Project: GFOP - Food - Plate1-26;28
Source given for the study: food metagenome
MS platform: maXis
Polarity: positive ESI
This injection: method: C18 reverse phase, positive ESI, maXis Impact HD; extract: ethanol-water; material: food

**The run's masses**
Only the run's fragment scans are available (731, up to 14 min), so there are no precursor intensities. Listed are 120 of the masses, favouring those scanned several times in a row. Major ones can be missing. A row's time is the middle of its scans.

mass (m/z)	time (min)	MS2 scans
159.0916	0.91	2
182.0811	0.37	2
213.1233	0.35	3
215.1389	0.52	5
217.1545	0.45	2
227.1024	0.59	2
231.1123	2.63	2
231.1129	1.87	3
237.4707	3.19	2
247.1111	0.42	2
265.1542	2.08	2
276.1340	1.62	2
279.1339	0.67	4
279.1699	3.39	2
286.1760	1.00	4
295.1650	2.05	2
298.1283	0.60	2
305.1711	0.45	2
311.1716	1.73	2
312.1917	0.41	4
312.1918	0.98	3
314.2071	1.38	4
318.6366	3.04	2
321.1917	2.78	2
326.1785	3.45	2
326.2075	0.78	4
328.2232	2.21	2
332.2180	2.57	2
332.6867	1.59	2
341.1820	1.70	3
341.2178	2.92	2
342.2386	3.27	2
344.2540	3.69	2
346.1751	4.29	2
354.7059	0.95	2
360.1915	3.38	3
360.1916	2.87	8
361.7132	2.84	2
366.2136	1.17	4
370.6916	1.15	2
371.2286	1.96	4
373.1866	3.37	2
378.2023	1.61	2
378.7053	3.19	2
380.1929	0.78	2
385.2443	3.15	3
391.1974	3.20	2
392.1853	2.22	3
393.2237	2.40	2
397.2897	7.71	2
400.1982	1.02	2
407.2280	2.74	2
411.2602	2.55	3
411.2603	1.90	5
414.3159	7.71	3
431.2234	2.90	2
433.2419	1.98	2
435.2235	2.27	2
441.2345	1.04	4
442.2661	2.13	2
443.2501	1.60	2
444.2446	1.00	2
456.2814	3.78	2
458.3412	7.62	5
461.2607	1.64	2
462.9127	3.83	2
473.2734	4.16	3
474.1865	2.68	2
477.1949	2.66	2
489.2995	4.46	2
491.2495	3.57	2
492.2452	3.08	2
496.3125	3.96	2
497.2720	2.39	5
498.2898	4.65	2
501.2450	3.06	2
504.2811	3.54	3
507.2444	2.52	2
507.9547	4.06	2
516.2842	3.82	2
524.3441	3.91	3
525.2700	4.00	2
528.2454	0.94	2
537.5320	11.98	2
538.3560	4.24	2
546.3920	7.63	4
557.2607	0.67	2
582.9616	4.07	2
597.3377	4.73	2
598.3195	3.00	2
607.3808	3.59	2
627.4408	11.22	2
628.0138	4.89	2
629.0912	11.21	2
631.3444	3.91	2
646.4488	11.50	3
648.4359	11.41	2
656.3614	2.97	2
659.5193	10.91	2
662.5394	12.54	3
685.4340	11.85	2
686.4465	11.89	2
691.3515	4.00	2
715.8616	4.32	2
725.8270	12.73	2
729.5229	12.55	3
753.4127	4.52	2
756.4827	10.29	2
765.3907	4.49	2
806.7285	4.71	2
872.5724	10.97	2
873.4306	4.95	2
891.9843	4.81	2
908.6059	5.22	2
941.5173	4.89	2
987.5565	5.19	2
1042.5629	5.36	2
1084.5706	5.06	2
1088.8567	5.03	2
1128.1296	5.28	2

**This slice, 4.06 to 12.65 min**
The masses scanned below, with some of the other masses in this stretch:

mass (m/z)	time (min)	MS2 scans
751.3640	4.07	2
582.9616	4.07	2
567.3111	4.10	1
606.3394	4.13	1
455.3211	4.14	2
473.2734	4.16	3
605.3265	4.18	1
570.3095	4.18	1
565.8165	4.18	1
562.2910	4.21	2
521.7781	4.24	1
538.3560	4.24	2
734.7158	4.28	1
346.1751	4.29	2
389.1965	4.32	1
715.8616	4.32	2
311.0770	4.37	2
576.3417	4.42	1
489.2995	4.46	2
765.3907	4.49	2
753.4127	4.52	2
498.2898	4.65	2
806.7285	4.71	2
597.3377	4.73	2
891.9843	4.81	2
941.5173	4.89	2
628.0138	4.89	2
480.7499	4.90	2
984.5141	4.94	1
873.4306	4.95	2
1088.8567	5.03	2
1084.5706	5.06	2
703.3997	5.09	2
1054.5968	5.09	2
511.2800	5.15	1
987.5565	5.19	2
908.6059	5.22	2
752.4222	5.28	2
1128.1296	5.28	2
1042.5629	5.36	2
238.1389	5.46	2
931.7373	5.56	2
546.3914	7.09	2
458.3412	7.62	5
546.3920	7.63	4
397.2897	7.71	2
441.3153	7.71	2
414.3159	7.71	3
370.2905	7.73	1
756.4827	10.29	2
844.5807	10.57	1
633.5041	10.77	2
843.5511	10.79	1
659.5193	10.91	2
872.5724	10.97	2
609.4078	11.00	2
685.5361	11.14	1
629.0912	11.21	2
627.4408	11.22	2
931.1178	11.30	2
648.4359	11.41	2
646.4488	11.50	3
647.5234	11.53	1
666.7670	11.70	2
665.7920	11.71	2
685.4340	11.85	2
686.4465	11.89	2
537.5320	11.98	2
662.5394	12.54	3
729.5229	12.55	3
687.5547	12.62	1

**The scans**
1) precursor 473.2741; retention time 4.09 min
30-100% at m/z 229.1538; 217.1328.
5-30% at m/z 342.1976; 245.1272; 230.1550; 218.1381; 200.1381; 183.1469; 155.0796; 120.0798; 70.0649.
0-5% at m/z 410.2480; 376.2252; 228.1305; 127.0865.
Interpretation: Ion C25H37N4O5+, likely [M+H]+ of C25H36N4O5; structure open. (p = 0.95).
Possible structures for C25H36N4O5 [M+H]+ (probability): CCC(C)C(NC(=O)C1CCCN1C(=O)C(Cc1ccccc1)NC(=O)C1CCCN1)C(=O)O (in silico): 19%; CC(C)CC(NC(=O)C1CCCN1C(=O)C(Cc1ccccc1)NC(=O)C1CCCN1)C(=O)O (in silico): 3%; other: 78%
Annotated peaks: 70.0649 = C4H8N+; 120.0798 = C8H10N+; 127.0865 = C6H11N2O+; 200.1381 = C9H18N3O2+; 217.1328 = C13H17N2O+; 229.1538 = C11H21N2O3+; 245.1272 = C14H17N2O2+

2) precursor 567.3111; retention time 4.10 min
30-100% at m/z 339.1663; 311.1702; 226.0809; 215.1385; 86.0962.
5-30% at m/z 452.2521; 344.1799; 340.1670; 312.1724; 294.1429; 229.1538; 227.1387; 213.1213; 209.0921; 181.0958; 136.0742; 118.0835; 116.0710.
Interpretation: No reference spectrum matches. No formula scored well. Low-mass fragments fit 116.0710 C5H10NO2+, 86.0962 C5H12N+. Possible markers: 86.0962 (leucine or isoleucine immonium).

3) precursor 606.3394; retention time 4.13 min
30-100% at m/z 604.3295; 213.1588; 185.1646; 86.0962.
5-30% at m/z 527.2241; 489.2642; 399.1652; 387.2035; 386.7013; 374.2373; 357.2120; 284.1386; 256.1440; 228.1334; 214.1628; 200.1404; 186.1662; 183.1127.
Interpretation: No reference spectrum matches. No formula scored well. Low-mass fragments fit 86.0962 C5H12N+. Possible markers: 86.0962 (leucine or isoleucine immonium).

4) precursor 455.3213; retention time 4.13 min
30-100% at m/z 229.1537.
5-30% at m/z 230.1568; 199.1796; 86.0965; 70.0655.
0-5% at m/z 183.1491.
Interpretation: Composition C23H43N4O5+; not identified further. (p = 1.00).
Annotated peaks: 70.0655 = C4H8N+; 86.0965 = C5H12N+; 183.1491 = C10H19N2O+; 199.1796 = C11H23N2O+; 229.1537 = C11H21N2O3+

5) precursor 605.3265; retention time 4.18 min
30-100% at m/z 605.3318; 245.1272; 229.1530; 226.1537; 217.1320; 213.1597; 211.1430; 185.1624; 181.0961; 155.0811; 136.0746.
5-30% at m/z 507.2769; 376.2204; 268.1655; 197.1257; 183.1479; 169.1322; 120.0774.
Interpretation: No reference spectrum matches. No formula scored well. Low-mass fragments fit 155.0811 C7H11N2O2+.

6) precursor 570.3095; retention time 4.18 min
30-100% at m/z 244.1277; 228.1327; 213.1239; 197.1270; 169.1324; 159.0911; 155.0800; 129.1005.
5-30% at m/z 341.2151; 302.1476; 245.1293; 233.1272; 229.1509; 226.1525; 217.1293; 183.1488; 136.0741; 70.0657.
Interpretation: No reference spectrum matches. No formula scored well. Low-mass fragments fit 159.0911 C10H11N2+. Possible markers: 159.0911 (tryptophan immonium).

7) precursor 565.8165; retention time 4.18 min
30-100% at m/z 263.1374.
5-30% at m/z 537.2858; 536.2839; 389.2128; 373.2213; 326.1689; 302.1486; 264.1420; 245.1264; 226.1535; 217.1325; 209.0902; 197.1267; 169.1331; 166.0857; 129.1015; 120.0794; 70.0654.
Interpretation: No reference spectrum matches. No formula scored well. Low-mass fragments fit 169.1331 C9H17N2O+, 70.0654 C4H8N+. Possible markers: 70.0654 (proline immonium).

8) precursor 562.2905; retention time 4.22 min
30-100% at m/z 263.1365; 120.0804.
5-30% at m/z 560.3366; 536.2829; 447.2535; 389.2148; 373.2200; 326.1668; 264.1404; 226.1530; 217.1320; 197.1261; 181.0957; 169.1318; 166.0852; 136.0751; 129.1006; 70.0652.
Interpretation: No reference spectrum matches. No formula scored well. Low-mass fragments fit 136.0751 C8H10NO+, 120.0804 C8H10N+, 70.0652 C4H8N+. Possible markers: 120.0804 (phenylalanine immonium), 70.0652 (proline immonium).

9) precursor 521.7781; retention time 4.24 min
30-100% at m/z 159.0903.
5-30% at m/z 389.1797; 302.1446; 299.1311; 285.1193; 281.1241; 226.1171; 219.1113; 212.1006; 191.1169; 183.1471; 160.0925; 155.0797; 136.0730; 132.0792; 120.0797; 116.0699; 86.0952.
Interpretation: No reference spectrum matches. No formula scored well. Low-mass fragments fit 116.0699 C5H10NO2+.

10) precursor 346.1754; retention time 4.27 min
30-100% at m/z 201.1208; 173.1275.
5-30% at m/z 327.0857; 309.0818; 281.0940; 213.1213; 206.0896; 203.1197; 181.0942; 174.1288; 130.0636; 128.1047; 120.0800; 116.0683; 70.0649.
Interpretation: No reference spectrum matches. No formula scored well. Low-mass fragments fit 120.0800 C8H10N+, 70.0649 C4H8N+. Possible markers: 120.0800 (phenylalanine immonium).

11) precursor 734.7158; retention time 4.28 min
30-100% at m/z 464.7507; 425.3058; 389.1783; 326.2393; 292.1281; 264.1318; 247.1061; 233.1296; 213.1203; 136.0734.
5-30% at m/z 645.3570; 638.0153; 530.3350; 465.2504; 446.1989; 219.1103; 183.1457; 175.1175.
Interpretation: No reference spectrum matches. No formula scored well.

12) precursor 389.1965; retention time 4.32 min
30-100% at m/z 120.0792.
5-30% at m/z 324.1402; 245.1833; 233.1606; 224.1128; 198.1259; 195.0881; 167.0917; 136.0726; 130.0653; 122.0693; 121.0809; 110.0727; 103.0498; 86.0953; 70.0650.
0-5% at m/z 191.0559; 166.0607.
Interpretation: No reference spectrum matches. No formula scored well. Low-mass fragments fit 130.0653 C9H8N+, 103.0498 C3H7N2O2+, 70.0650 C4H8N+. Possible markers: 130.0653 (indole methylene).

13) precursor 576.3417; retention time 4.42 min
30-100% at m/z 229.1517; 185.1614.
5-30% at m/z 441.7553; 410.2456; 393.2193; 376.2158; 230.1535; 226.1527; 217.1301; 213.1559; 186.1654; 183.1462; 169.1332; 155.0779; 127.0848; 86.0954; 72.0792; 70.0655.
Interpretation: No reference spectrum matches. No formula scored well. Low-mass fragments fit 169.1332 C9H17N2O+, 70.0655 C4H8N+.

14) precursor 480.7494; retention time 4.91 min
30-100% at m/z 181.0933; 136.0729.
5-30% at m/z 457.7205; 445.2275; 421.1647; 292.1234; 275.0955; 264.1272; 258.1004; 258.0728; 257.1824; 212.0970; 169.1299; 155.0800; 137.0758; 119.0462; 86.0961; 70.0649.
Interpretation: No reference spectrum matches. No formula scored well. Low-mass fragments fit 86.0961 C5H12N+, 70.0649 C4H8N+.

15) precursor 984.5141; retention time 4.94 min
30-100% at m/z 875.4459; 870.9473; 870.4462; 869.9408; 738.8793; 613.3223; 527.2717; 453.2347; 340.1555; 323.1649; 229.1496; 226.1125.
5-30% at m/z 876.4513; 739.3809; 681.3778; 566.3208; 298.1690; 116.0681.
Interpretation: Best ion formula, uncertain: C49H78NO19+. Another ion of the same compound would help confirm this.

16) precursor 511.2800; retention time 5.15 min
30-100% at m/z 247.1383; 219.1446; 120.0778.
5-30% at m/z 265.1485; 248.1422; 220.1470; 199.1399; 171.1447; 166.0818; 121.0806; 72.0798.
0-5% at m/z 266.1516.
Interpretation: Best ion formula, uncertain: C29H39N2O6+. The call may need more than this one scan.

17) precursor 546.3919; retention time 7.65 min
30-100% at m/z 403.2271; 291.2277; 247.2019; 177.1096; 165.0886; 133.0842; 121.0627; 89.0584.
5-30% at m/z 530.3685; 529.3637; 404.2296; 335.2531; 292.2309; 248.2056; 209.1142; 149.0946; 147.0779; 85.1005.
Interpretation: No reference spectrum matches. No formula scored well. Precursor loses NH3 to 529.3637. Low-mass fragments fit 85.1005 C6H13+.

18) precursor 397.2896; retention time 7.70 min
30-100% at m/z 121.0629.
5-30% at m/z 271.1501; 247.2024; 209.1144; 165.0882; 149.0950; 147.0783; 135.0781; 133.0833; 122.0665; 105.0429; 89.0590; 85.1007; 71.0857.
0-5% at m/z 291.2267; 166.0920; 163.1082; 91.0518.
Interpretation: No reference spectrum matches. No formula scored well. Low-mass fragments fit 89.0590 C4H9O2+, 85.1007 C6H13+, 71.0857 C5H11+.

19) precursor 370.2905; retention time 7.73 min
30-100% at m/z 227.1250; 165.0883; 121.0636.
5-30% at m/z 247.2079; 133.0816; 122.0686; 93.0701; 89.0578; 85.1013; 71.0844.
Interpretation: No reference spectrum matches. No formula scored well. Low-mass fragments fit 93.0701 C7H9+, 85.1013 C6H13+.

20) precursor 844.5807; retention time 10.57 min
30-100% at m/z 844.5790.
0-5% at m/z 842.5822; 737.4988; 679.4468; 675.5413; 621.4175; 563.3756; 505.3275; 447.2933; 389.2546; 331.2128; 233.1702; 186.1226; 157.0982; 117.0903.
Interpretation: Best ion formula, uncertain: C49H83NO8P+. A better scan would help confirm this.

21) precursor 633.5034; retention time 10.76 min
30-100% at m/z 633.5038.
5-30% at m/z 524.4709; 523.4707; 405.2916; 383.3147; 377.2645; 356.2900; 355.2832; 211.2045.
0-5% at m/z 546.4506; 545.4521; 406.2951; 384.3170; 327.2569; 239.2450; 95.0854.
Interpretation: Ion C37H70NaO6+, likely [M+Na]+ of C37H70O6; structure open. (p = 0.99).
Annotated peaks: 95.0854 = C7H11+; 211.2045 = C14H27O+; 355.2832 = C21H39O4+; 377.2645 = C21H38NaO4+; 383.3147 = C23H43O4+; 545.4521 = C33H62NaO4+ (loss of C4H8O2); 633.5038 = C37H70NaO6+ precursor

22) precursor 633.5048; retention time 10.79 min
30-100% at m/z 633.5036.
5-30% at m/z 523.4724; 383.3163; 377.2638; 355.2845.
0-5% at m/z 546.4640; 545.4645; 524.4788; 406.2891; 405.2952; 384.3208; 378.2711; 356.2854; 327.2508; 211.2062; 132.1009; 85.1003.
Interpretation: Ion C37H70NaO6+, likely [M+Na]+ of C37H70O6; structure open. (p = 0.97). Likely class: Glycerolipids.
Annotated peaks: 85.1003 = C6H13+; 211.2062 = C14H27O+; 327.2508 = C17H36NaO4+; 355.2845 = C21H39O4+; 383.3163 = C23H43O4+; 523.4724 = C33H63O4+ (loss of C4H7NaO2); 546.4640 = C35H62O4+•; 633.5036 = C37H70NaO6+ precursor

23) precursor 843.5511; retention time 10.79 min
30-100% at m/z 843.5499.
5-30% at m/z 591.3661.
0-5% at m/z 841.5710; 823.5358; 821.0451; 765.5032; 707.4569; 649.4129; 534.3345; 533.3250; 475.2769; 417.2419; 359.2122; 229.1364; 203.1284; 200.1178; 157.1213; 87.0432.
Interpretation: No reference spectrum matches. No formula scored well. Precursor loses C6H6 to 765.5032.

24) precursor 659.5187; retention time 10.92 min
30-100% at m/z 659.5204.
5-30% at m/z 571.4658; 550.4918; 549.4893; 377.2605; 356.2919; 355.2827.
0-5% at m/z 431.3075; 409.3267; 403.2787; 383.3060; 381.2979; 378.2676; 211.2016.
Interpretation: Best ion formula, uncertain: C39H72NaO6+.

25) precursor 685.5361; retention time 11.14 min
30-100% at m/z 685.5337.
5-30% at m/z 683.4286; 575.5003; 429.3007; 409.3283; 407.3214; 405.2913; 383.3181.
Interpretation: Best ion formula, uncertain: C41H74NaO6+. A better scan would help confirm this.

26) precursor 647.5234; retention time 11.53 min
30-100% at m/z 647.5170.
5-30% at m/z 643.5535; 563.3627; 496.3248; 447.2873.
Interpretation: Composition C38H72NaO6+; not identified further. A better scan would help confirm this.

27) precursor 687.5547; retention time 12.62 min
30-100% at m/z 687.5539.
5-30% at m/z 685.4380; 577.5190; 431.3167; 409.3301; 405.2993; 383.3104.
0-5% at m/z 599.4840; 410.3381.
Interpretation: Ion C41H76NaO6+, likely [M+Na]+ of C41H76O6; structure open. (p = 0.96).
Annotated peaks: 405.2993 = C25H41O4+; 409.3301 = C25H45O4+; 577.5190 = C37H69O4+ (loss of C4H7NaO2); 687.5539 = C41H76NaO6+ precursor

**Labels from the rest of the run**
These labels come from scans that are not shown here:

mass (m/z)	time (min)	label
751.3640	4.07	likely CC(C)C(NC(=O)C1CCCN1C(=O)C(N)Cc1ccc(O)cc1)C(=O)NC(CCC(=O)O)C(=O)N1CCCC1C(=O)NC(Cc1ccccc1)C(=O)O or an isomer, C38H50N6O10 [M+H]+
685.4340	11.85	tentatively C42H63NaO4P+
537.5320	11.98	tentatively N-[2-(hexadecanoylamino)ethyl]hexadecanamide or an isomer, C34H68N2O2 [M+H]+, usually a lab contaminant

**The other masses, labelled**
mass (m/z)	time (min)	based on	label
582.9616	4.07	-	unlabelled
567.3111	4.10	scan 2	unlabelled
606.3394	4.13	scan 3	unlabelled
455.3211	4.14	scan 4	C23H43N4O5+
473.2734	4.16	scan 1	probably C25H36N4O5 [M+H]+
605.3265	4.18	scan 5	unlabelled
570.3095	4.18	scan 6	unlabelled
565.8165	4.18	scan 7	unlabelled
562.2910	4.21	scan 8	unlabelled
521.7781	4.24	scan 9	unlabelled
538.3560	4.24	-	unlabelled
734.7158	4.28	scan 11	unlabelled
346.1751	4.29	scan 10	unlabelled
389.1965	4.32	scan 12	unlabelled
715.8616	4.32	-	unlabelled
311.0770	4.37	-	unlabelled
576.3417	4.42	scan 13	unlabelled
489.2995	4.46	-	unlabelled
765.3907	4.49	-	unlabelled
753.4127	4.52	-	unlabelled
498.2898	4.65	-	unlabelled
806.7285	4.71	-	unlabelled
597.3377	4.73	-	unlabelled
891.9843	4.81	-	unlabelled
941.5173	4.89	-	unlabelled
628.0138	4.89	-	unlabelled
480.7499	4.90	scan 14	unlabelled
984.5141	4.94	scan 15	tentatively C49H78NO19+
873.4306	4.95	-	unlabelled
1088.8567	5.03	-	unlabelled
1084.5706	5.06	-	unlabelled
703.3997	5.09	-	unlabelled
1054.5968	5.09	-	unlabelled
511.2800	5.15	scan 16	tentatively C29H39N2O6+
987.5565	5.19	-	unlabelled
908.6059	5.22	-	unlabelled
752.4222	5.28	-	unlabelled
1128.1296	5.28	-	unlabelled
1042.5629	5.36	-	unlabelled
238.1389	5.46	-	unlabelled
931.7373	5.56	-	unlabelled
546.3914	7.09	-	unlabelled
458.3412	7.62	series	likely a PEG-type polymer or detergent, one of a series with steps of C2H4O
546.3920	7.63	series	likely a PEG-type polymer or detergent, one of a series with steps of C2H4O
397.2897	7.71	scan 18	unlabelled
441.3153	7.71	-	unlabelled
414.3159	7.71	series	likely a PEG-type polymer or detergent, one of a series with steps of C2H4O
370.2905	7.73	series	likely a PEG-type polymer or detergent, one of a series with steps of C2H4O
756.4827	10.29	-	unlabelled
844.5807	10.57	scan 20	tentatively C49H83NO8P+
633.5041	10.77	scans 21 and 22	probably C37H70O6 [M+Na]+
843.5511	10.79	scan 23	unlabelled
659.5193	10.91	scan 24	tentatively C39H72NaO6+
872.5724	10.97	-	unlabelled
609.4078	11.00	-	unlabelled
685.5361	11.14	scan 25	tentatively C41H74NaO6+
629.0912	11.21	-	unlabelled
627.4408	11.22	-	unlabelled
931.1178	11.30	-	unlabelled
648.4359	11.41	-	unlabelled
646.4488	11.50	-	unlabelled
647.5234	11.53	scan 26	probably C38H72NaO6+
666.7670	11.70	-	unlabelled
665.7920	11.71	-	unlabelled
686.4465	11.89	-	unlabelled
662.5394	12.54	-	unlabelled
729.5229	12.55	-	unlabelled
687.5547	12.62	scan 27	probably C41H76O6 [M+Na]+